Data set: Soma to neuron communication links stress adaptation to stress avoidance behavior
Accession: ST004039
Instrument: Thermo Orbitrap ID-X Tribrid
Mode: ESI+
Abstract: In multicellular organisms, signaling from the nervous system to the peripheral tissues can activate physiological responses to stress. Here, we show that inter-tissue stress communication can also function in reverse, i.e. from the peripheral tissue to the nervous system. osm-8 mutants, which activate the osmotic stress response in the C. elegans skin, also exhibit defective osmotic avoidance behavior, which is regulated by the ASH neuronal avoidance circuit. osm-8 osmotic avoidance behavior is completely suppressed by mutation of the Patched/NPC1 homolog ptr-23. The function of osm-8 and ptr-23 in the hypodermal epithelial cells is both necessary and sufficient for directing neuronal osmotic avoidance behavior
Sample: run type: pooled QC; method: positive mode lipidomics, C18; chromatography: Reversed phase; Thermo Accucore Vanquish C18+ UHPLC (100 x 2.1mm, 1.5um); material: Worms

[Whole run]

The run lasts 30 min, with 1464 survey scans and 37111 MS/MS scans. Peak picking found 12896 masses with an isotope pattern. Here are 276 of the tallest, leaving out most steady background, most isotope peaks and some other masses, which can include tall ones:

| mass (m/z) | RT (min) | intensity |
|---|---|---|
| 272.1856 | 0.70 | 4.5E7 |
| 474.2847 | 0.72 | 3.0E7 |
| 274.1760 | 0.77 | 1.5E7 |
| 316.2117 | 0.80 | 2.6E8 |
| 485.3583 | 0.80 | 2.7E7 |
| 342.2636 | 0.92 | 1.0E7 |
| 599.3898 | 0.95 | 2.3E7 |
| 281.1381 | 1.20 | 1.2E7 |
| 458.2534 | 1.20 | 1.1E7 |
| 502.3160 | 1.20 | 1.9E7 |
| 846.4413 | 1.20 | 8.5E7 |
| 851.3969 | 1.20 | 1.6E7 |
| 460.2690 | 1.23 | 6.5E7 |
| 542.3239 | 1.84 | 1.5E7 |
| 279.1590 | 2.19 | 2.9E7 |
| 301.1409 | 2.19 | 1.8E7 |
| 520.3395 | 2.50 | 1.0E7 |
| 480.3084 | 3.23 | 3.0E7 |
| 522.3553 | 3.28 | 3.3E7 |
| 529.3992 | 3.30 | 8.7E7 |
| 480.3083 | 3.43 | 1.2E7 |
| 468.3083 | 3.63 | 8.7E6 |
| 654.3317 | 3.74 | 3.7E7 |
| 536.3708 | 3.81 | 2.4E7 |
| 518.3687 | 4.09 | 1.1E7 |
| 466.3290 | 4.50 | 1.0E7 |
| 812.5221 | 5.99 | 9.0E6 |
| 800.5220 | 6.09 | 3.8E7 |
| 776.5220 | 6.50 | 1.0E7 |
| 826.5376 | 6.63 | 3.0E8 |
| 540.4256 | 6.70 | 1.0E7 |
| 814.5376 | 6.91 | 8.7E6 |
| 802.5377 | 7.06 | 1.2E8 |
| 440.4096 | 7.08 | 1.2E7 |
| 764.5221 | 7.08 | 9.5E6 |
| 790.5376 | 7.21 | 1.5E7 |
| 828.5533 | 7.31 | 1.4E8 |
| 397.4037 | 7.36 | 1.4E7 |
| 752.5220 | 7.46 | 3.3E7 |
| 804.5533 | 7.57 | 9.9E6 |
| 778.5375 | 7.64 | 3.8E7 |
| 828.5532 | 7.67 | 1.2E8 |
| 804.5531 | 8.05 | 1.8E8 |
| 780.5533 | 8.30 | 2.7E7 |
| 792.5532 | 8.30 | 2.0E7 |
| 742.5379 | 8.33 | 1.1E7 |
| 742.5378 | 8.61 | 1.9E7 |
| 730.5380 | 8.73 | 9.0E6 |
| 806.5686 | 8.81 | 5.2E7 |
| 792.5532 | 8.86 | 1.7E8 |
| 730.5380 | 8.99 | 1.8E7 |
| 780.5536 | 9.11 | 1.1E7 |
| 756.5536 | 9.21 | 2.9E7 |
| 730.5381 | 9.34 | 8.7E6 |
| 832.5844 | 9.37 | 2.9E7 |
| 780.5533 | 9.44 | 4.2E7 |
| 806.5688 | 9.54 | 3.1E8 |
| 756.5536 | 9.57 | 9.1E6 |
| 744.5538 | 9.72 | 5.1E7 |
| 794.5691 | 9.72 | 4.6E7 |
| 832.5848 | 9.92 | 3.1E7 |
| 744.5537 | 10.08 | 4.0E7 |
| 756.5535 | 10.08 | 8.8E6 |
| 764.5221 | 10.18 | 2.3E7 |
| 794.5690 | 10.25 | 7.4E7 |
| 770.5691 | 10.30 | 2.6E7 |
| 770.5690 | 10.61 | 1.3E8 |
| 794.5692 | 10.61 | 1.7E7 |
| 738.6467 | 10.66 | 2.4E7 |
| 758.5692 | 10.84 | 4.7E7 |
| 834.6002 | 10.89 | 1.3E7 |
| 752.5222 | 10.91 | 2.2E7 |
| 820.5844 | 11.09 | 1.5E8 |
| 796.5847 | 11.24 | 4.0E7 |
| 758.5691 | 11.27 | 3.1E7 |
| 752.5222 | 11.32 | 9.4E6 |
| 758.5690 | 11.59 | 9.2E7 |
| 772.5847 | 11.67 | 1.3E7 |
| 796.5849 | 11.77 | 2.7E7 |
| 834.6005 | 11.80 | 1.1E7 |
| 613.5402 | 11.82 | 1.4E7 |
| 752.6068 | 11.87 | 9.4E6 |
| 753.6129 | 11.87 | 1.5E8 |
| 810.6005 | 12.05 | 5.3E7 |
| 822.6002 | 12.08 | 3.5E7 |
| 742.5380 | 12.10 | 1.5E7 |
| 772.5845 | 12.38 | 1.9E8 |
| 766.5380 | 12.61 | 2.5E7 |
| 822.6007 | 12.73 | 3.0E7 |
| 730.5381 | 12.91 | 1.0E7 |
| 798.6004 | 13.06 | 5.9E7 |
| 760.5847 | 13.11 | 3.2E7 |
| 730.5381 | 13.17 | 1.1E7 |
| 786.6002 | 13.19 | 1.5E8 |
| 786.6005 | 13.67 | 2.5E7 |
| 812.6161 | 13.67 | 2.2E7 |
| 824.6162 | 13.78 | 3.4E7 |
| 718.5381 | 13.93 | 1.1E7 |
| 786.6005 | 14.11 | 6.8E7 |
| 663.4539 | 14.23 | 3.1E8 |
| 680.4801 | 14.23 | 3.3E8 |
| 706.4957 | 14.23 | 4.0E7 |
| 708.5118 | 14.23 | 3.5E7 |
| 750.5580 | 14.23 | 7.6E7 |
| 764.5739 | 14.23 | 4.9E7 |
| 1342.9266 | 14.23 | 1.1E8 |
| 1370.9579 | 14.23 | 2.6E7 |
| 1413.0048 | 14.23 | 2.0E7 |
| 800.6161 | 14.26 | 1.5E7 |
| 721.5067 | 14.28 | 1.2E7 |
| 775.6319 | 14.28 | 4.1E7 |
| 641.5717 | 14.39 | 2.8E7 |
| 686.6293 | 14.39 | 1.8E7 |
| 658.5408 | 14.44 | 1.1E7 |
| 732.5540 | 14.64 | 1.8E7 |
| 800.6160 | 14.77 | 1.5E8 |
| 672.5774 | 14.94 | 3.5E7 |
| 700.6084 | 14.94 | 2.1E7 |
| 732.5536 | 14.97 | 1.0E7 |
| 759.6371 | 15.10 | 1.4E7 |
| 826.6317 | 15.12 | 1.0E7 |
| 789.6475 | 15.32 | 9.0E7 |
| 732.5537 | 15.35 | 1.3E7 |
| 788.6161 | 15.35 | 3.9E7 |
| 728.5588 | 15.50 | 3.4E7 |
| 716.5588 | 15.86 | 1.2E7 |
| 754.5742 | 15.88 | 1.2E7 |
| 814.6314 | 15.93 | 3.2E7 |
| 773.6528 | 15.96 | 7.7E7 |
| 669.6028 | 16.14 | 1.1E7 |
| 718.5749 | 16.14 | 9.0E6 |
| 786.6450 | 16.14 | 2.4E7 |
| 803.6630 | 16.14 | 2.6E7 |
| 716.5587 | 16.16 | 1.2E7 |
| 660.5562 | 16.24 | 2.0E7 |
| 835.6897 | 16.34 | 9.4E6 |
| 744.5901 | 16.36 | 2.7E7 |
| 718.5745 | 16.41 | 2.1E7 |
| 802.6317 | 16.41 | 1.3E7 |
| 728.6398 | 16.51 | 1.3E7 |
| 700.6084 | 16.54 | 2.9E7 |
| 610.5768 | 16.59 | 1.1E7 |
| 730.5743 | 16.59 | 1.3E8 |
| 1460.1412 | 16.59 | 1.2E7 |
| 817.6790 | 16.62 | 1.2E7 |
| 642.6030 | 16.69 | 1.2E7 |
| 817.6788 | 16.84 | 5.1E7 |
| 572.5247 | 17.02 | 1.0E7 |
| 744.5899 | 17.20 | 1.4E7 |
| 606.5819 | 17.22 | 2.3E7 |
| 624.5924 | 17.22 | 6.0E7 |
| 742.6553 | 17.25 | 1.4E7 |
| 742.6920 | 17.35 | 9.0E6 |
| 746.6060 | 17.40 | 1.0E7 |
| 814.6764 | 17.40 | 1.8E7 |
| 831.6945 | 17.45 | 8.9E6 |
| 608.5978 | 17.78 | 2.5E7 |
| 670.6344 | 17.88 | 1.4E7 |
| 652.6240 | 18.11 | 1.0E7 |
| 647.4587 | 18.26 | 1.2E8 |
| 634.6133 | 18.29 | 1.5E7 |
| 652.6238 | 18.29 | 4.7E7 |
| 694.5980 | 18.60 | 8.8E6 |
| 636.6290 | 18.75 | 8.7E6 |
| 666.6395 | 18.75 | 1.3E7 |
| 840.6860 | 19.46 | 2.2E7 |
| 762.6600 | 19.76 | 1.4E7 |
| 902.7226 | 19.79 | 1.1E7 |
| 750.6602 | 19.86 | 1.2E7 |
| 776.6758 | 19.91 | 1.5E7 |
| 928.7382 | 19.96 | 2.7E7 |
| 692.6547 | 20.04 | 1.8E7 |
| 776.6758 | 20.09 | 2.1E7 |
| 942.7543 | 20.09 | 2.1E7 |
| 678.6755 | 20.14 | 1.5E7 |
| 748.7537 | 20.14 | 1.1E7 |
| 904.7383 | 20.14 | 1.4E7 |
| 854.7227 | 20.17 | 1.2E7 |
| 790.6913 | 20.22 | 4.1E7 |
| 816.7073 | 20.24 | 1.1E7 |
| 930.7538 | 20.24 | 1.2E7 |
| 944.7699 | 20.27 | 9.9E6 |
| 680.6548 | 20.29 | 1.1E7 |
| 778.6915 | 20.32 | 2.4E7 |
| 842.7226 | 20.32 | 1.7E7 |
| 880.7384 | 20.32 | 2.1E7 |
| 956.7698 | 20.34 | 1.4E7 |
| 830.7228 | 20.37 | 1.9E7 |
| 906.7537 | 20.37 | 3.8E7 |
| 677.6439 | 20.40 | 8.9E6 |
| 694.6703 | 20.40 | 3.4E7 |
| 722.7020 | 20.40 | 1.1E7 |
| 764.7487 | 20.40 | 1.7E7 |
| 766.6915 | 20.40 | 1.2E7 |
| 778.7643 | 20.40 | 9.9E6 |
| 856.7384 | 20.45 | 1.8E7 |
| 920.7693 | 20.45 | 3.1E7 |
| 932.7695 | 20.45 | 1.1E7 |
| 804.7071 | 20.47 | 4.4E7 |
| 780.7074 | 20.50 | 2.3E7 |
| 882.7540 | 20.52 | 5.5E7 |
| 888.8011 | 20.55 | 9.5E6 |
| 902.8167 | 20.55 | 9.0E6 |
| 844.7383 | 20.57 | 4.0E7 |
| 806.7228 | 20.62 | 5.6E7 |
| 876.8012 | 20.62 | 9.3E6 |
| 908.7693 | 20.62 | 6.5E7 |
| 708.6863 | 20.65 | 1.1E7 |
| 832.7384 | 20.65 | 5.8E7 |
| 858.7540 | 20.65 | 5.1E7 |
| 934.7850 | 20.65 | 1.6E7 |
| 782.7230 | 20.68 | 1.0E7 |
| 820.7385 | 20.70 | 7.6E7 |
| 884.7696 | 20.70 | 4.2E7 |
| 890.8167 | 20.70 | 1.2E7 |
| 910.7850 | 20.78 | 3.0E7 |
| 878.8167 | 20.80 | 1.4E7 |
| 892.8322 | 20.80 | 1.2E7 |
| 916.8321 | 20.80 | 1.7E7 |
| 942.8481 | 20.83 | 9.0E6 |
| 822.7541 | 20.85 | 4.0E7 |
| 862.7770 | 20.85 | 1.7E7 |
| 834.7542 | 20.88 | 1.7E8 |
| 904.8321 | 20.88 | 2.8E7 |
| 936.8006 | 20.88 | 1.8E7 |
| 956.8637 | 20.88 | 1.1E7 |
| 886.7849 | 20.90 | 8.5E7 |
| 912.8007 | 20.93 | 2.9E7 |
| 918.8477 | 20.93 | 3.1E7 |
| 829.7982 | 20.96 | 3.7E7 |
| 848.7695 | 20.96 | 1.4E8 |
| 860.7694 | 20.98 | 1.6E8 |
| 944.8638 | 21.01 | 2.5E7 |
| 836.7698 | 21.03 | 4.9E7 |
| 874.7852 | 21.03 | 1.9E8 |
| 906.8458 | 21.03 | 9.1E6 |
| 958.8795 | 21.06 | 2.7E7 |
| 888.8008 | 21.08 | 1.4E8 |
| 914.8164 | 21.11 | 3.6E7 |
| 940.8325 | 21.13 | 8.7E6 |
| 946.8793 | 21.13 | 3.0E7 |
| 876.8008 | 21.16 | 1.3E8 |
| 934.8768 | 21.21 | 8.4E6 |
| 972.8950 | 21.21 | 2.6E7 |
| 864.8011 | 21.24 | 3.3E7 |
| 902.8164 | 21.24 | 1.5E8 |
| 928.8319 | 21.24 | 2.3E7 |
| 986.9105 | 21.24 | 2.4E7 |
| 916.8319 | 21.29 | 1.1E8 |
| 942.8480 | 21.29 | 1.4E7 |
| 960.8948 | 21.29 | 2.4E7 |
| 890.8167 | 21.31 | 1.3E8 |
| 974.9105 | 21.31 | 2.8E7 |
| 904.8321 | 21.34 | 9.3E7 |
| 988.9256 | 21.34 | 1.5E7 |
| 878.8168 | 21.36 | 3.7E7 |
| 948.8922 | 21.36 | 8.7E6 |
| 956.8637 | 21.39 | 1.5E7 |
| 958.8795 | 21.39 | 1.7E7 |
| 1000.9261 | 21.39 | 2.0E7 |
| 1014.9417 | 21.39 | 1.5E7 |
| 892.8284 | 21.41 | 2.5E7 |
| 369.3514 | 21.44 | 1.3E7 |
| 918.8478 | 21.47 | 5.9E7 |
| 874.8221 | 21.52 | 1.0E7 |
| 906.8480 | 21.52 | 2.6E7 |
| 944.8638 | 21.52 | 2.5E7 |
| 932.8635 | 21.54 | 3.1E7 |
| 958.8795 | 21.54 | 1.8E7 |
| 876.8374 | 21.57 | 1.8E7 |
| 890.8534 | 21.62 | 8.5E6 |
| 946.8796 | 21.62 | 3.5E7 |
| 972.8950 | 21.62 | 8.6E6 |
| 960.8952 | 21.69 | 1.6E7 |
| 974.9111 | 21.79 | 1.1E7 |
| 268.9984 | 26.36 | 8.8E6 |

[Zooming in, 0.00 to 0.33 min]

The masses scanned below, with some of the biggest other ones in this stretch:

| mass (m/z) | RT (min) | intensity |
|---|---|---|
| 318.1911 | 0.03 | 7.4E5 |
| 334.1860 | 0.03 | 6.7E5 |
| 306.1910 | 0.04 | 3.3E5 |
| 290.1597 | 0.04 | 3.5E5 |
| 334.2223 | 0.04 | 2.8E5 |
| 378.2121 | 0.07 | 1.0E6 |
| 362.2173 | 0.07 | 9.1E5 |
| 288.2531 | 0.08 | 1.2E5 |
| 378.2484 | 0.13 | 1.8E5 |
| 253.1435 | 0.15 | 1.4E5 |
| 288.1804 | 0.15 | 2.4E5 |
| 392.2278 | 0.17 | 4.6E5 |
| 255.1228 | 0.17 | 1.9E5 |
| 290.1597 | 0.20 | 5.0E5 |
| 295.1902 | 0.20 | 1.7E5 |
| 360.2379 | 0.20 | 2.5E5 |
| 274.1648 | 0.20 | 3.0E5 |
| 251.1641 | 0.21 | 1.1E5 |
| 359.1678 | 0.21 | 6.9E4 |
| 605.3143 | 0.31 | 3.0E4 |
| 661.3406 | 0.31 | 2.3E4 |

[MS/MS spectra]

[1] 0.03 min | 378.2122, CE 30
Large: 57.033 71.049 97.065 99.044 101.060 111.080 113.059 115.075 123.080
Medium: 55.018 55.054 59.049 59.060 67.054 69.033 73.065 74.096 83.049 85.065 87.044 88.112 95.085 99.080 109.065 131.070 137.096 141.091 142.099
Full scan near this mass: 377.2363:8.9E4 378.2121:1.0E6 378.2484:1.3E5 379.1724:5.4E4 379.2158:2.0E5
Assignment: Ion formula C17H32NO8+; adduct and structure open. Confidence 0.91.
Annotated peaks: 55.018 = C3H3O+; 55.054 = C4H7+; 57.033 = C3H5O+; 59.049 = C3H7O+; 67.054 = C5H7+; 69.033 = C4H5O+; 71.049 = C4H7O+; 73.065 = C4H9O+; 83.049 = C5H7O+; 85.065 = C5H9O+; 87.044 = C4H7O2+; 95.085 = C7H11+; 97.065 = C6H9O+; 99.044 = C5H7O2+; 99.080 = C6H11O+; 101.060 = C5H9O2+; 109.065 = C7H9O+; 111.080 = C7H11O+; 113.059 = C6H9O2+; 115.075 = C6H11O2+; 123.080 = C8H11O+; 131.070 = C6H11O3+; 137.096 = C9H13O+; 141.091 = C8H13O2+

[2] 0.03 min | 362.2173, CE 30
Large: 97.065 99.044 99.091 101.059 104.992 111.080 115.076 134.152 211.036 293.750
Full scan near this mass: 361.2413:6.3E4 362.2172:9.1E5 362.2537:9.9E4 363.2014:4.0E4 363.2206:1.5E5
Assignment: Ion formula C17H32NO7+; adduct and structure open. Confidence 0.97.
Annotated peaks: 97.065 = C6H9O+; 99.044 = C5H7O2+; 101.059 = C5H9O2+; 111.080 = C7H11O+; 115.076 = C6H11O2+
Candidates for C17H28O7 [M+NH4]+, with the chance of each: [6-oxo-6-(2-prop-2-enoyloxyethoxy)hexyl] 6-hydroxyhexanoate, C=CC(=O)OCCOC(=O)CCCCCOC(=O)CCCCCO: 11%; C=CC(=O)OCCCOC(C1COC(C)(C)O1)C1COC(C)(C)O1: 4%; other: 85%

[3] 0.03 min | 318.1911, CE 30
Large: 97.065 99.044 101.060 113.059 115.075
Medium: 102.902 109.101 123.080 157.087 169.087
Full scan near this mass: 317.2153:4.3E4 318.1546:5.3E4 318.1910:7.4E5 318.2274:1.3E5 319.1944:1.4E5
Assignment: Tentative composition C15H28NO6+. Confidence 0.87.
Annotated peaks: 97.065 = C6H9O+; 99.044 = C5H7O2+; 101.060 = C5H9O2+; 109.101 = C8H13+; 113.059 = C6H9O2+; 115.075 = C6H11O2+; 123.080 = C8H11O+; 157.087 = C8H13O3+

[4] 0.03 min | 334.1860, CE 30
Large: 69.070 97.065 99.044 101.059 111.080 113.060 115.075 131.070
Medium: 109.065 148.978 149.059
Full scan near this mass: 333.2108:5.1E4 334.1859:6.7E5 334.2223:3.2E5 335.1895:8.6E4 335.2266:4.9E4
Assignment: Ion formula C15H28NO7+; adduct and structure open. Confidence 0.97.
Annotated peaks: 69.070 = C5H9+; 97.065 = C6H9O+; 99.044 = C5H7O2+; 101.059 = C5H9O2+; 109.065 = C7H9O+; 111.080 = C7H11O+; 113.060 = C6H9O2+; 115.075 = C6H11O2+; 131.070 = C6H11O3+; 149.059 = C9H9O2+

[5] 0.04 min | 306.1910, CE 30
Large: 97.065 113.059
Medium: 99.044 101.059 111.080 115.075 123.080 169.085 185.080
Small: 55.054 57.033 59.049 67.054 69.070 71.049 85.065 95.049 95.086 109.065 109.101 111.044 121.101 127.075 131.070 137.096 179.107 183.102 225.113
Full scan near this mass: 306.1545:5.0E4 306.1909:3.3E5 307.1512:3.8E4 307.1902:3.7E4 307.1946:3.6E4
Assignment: Likely formula C14H24O6 ([M+NH4]+, ion C14H28NO6+). Confidence 0.93.
Annotated peaks: 55.054 = C4H7+; 57.033 = C3H5O+; 59.049 = C3H7O+; 67.054 = C5H7+; 69.070 = C5H9+; 71.049 = C4H7O+; 85.065 = C5H9O+; 95.049 = C6H7O+; 95.086 = C7H11+; 97.065 = C6H9O+; 99.044 = C5H7O2+; 101.059 = C5H9O2+; 109.065 = C7H9O+; 109.101 = C8H13+; 111.044 = C6H7O2+; 111.080 = C7H11O+; 113.059 = C6H9O2+; 115.075 = C6H11O2+; 121.101 = C9H13+; 123.080 = C8H11O+; 127.075 = C7H11O2+; 131.070 = C6H11O3+; 137.096 = C9H13O+; 179.107 = C11H15O2+

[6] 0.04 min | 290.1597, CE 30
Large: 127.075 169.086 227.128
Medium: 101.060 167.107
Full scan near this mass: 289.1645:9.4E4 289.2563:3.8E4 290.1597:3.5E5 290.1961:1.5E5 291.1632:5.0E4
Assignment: Likely formula C13H20O6 ([M+NH4]+, ion C13H24NO6+). Confidence 0.85.
Annotated peaks: 101.060 = C5H9O2+; 127.075 = C7H11O2+; 167.107 = C10H15O2+; 169.086 = C9H13O3+; 227.128 = C12H19O4+

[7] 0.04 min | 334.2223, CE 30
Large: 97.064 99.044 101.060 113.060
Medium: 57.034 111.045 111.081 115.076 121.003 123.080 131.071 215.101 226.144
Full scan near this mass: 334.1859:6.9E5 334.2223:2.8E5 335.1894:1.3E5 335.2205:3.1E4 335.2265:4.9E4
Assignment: Ion formula C16H32NO6+; adduct and structure open. Confidence 0.95.
Annotated peaks: 57.034 = C3H5O+; 97.064 = C6H9O+; 99.044 = C5H7O2+; 101.060 = C5H9O2+; 111.045 = C6H7O2+; 111.081 = C7H11O+; 113.060 = C6H9O2+; 115.076 = C6H11O2+; 123.080 = C8H11O+; 131.071 = C6H11O3+

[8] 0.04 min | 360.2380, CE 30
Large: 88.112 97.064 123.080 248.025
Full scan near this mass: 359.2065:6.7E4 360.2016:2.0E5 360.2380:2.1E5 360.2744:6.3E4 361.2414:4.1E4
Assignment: Ion formula C18H34NO6+; adduct and structure open. Confidence 0.90.
Annotated peaks: 88.112 = C5H14N+; 97.064 = C6H9O+; 123.080 = C8H11O+
Candidates for C18H30O6 [M+NH4]+, with the chance of each: 1,2-bis[(3R)-1,4-dioxaspiro[4.5]decan-3-yl]ethane-1,2-diol, OC(C1COC2(CCCCC2)O1)C(O)C1COC2(CCCCC2)O1: 9%; dibutyl 1,4-dioxaspiro[4.5]decane-2,3-dicarboxylate, CCCCOC(=O)C1OC2(CCCCC2)OC1C(=O)OCCCC: 5%; other: 86%

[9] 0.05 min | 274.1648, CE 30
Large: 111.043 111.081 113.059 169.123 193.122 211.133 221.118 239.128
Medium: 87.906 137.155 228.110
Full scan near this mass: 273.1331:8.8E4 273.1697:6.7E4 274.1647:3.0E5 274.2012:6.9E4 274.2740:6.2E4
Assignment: Likely formula C13H20O5 ([M+NH4]+, ion C13H24NO5+). Confidence 0.94.
Annotated peaks: 111.043 = C6H7O2+; 111.081 = C7H11O+; 113.059 = C6H9O2+; 169.123 = C10H17O2+; 193.122 = C12H17O2+; 211.133 = C12H19O3+; 221.118 = C13H17O3+; 239.128 = C13H19O4+

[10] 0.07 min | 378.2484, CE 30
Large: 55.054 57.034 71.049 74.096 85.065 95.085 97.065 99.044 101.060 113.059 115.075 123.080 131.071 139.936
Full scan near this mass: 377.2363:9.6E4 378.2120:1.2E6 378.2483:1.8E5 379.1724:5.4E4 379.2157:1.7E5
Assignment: Ion formula C18H36NO7+; adduct and structure open. Confidence 0.99.
Annotated peaks: 55.054 = C4H7+; 57.034 = C3H5O+; 71.049 = C4H7O+; 85.065 = C5H9O+; 95.085 = C7H11+; 97.065 = C6H9O+; 99.044 = C5H7O2+; 101.060 = C5H9O2+; 113.059 = C6H9O2+; 115.075 = C6H11O2+; 123.080 = C8H11O+; 131.071 = C6H11O3+

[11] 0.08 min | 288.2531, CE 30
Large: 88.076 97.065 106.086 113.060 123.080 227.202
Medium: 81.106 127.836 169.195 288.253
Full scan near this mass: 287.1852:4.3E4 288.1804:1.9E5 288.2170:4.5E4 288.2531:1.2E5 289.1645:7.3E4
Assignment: Lauryl diethanolamide, CCCCCCCCCCCC(=O)N(CCO)CCO or a close isomer (C16H33NO3, [M+H]+). Confidence 0.96.
Annotated peaks: 88.076 = C4H10NO+; 97.065 = C6H9O+; 106.086 = C4H12NO2+; 113.060 = C6H9O2+; 123.080 = C8H11O+; 169.195 = C12H25+; 288.253 = C16H34NO3+ precursor

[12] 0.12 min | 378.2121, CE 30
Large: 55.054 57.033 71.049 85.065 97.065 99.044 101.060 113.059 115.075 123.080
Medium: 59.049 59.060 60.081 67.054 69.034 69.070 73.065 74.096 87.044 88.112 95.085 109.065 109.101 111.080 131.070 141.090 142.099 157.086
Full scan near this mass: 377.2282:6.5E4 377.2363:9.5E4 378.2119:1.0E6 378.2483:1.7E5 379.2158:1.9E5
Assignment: Ion formula C17H32NO8+; adduct and structure open. Confidence 0.91.
Annotated peaks: 55.054 = C4H7+; 57.033 = C3H5O+; 59.049 = C3H7O+; 67.054 = C5H7+; 69.034 = C4H5O+; 69.070 = C5H9+; 71.049 = C4H7O+; 73.065 = C4H9O+; 85.065 = C5H9O+; 87.044 = C4H7O2+; 95.085 = C7H11+; 97.065 = C6H9O+; 99.044 = C5H7O2+; 101.060 = C5H9O2+; 109.065 = C7H9O+; 109.101 = C8H13+; 111.080 = C7H11O+; 113.059 = C6H9O2+; 115.075 = C6H11O2+; 123.080 = C8H11O+; 131.070 = C6H11O3+; 141.090 = C8H13O2+; 157.086 = C8H13O3+

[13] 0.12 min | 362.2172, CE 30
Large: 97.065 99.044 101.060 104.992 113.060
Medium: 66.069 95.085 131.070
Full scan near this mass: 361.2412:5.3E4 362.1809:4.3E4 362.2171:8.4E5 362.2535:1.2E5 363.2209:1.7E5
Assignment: Ion formula C17H32NO7+; adduct and structure open. Confidence 0.97.
Annotated peaks: 95.085 = C7H11+; 97.065 = C6H9O+; 99.044 = C5H7O2+; 101.060 = C5H9O2+; 113.060 = C6H9O2+; 131.070 = C6H11O3+

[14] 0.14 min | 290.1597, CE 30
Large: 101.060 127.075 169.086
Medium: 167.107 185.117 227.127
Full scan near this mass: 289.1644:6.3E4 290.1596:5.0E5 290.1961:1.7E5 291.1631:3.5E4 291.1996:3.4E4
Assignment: Likely formula C13H20O6 ([M+NH4]+, ion C13H24NO6+). Confidence 0.85.
Annotated peaks: 101.060 = C5H9O2+; 127.075 = C7H11O2+; 167.107 = C10H15O2+; 169.086 = C9H13O3+; 185.117 = C10H17O3+; 227.127 = C12H19O4+

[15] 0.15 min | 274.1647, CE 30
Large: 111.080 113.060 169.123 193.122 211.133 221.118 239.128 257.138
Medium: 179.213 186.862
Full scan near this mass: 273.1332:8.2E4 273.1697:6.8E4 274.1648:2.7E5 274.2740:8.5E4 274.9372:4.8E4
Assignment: Likely formula C13H20O5 ([M+NH4]+, ion C13H24NO5+). Confidence 0.94.
Annotated peaks: 111.080 = C7H11O+; 113.060 = C6H9O2+; 169.123 = C10H17O2+; 193.122 = C12H17O2+; 211.133 = C12H19O3+; 239.128 = C13H19O4+; 257.138 = C13H21O5+
Candidates for C13H20O5 [M+NH4]+, with the chance of each: CC1CC(C)(C2OC(=O)C(C)C(O)C2C)OC1=O: 19%; CC(=O)C1(C)CC2(O)CC(C)(C(C)=O)OC2(C)O1: 8%; other: 73%

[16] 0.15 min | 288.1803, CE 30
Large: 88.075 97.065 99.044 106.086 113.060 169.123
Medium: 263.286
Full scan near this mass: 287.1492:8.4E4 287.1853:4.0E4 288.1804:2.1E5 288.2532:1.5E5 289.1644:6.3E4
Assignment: Ion formula C14H26NO5+; adduct and structure open. Confidence 0.97.
Annotated peaks: 88.075 = C4H10NO+; 97.065 = C6H9O+; 99.044 = C5H7O2+; 106.086 = C4H12NO2+; 113.060 = C6H9O2+; 169.123 = C10H17O2+

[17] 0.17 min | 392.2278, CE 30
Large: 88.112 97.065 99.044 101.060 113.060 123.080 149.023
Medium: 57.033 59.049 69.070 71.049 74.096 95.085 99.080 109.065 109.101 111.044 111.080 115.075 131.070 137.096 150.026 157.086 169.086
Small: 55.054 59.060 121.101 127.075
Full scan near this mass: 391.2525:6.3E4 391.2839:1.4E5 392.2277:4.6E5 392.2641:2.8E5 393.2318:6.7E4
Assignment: Tentative composition C18H34NO8+. Confidence 0.57.
Annotated peaks: 55.054 = C4H7+; 57.033 = C3H5O+; 59.049 = C3H7O+; 69.070 = C5H9+; 71.049 = C4H7O+; 74.096 = C4H12N+; 88.112 = C5H14N+; 95.085 = C7H11+; 97.065 = C6H9O+; 99.044 = C5H7O2+; 99.080 = C6H11O+; 101.060 = C5H9O2+; 109.065 = C7H9O+; 109.101 = C8H13+; 111.044 = C6H7O2+; 111.080 = C7H11O+; 113.060 = C6H9O2+; 115.075 = C6H11O2+; 121.101 = C9H13+; 123.080 = C8H11O+; 127.075 = C7H11O2+; 131.070 = C6H11O3+; 137.096 = C9H13O+; 149.023 = C8H5O3+; 157.086 = C8H13O3+; 169.086 = C9H13O3+

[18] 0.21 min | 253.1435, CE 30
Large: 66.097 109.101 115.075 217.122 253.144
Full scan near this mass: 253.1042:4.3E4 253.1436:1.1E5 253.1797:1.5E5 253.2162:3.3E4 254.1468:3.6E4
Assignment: Ion formula C14H21O4+; adduct and structure open. Confidence 0.93.
Annotated peaks: 109.101 = C8H13+; 115.075 = C6H11O2+; 217.122 = C14H17O2+; 253.144 = C14H21O4+ precursor
Candidates for C14H20O4 [M+H]+, with the chance of each: [4-(prop-2-enoyloxymethyl)cyclohexyl]methyl prop-2-enoate, C=CC(=O)OCC1CCC(COC(=O)C=C)CC1: 18%; [2-(prop-2-enoyloxymethyl)cyclohexyl]methyl prop-2-enoate, C=CC(=O)OCC1CCCCC1COC(=O)C=C: 6%; other: 76%

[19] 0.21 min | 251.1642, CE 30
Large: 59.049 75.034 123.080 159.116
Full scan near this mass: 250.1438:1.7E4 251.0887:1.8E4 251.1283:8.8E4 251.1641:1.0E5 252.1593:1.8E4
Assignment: Ion formula C15H23O3+; adduct and structure open. Confidence 0.98.
Annotated peaks: 59.049 = C3H7O+; 123.080 = C8H11O+; 159.116 = C12H15+
Candidates for C15H22O3 [M+H]+, with the chance of each: Dihydroparthenolide, CC1=CCCC2(C)OC2C2OC(=O)C(C)C2CC1: 18%; other: 82%

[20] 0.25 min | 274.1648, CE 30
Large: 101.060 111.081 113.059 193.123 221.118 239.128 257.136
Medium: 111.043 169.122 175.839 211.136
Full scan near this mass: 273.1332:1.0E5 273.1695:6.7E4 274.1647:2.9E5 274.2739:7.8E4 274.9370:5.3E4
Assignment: Likely formula C13H20O5 ([M+NH4]+, ion C13H24NO5+). Confidence 0.96.
Annotated peaks: 101.060 = C5H9O2+; 111.043 = C6H7O2+; 111.081 = C7H11O+; 113.059 = C6H9O2+; 169.122 = C10H17O2+; 239.128 = C13H19O4+
Candidates for C13H20O5 [M+NH4]+, with the chance of each: CC1CC(C)(C2OC(=O)C(C)C(O)C2C)OC1=O: 20%; CC(=O)C1(C)CC2(O)CC(C)(C(C)=O)OC2(C)O1: 8%; other: 72%

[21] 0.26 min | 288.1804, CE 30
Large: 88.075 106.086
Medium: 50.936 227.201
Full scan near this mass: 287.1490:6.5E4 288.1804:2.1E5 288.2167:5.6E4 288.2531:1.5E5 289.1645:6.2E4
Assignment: Ion formula C14H26NO5+; adduct and structure open. A better scan would help confirm this. Confidence 0.95. The spectrum may be mixed.
Annotated peaks: 88.075 = C4H10NO+; 106.086 = C4H12NO2+

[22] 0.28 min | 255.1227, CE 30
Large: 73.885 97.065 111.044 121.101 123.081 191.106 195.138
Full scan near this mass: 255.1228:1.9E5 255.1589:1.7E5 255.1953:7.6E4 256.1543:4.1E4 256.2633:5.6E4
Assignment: Likely formula C13H18O5 ([M+H]+, ion C13H19O5+). A better scan would help confirm this. Confidence 0.80. The spectrum may be mixed.
Annotated peaks: 97.065 = C6H9O+; 111.044 = C6H7O2+; 121.101 = C9H13+; 123.081 = C8H11O+; 191.106 = C12H15O2+

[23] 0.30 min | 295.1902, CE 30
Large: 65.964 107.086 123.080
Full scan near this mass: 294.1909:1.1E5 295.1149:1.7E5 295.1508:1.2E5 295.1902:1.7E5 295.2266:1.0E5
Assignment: Tentative composition C17H27O4+. Confidence 0.90. The spectrum may be mixed.
Annotated peaks: 107.086 = C8H11+; 123.080 = C8H11O+
Candidates for C17H26O4 [M+H]+, with the chance of each: C=CCCCOC1CC2C(=O)CC(C)(C)CC12OC(C)=O: 25%; CCC1(OC(=O)CC2=CCCC2(CC)OC=O)CCCC1: 4%; other: 71%

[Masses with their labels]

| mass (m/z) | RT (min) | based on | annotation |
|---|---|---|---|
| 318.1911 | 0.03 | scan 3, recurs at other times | tentatively C15H28NO6+ (perhaps background, or a peak's tail) |
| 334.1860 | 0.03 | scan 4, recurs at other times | C15H28NO7+ (perhaps background, or a peak's tail) |
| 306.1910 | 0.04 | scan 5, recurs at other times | probably C14H24O6 [M+NH4]+ (perhaps background, or a peak's tail) |
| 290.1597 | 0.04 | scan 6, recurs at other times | probably C13H20O6 [M+NH4]+ (perhaps background, or a peak's tail) |
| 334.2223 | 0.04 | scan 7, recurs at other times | C16H32NO6+ (perhaps background, or a peak's tail) |
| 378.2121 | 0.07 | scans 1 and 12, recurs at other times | C17H32NO8+ (perhaps background, or a peak's tail) |
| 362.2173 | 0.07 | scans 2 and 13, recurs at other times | C17H32NO7+ (perhaps background, or a peak's tail) |
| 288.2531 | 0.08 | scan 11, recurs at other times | Lauryl diethanolamide or an isomer, C16H33NO3 [M+H]+, usually a lab contaminant (perhaps background, or a peak's tail) |
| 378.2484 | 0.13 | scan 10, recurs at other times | C18H36NO7+ (perhaps background, or a peak's tail) |
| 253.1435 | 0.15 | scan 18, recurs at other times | C14H21O4+ (perhaps background, or a peak's tail) |
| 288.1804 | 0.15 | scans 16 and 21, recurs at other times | C14H26NO5+ (perhaps background, or a peak's tail) |
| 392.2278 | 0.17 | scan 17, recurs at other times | tentatively C18H34NO8+ (perhaps background, or a peak's tail) |
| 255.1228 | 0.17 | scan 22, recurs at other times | probably C13H18O5 [M+H]+ (the spectrum may be mixed) (perhaps background, or a peak's tail) |
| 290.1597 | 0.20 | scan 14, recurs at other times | probably C13H20O6 [M+NH4]+ (perhaps background, or a peak's tail) |
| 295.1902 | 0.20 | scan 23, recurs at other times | tentatively C17H27O4+ (the spectrum may be mixed) (perhaps background, or a peak's tail) |
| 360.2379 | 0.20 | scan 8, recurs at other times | C18H34NO6+ (perhaps background, or a peak's tail) |
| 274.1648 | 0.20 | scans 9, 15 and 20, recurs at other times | probably C13H20O5 [M+NH4]+ (perhaps background, or a peak's tail) |
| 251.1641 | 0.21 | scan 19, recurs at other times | C15H23O3+ (perhaps background, or a peak's tail) |
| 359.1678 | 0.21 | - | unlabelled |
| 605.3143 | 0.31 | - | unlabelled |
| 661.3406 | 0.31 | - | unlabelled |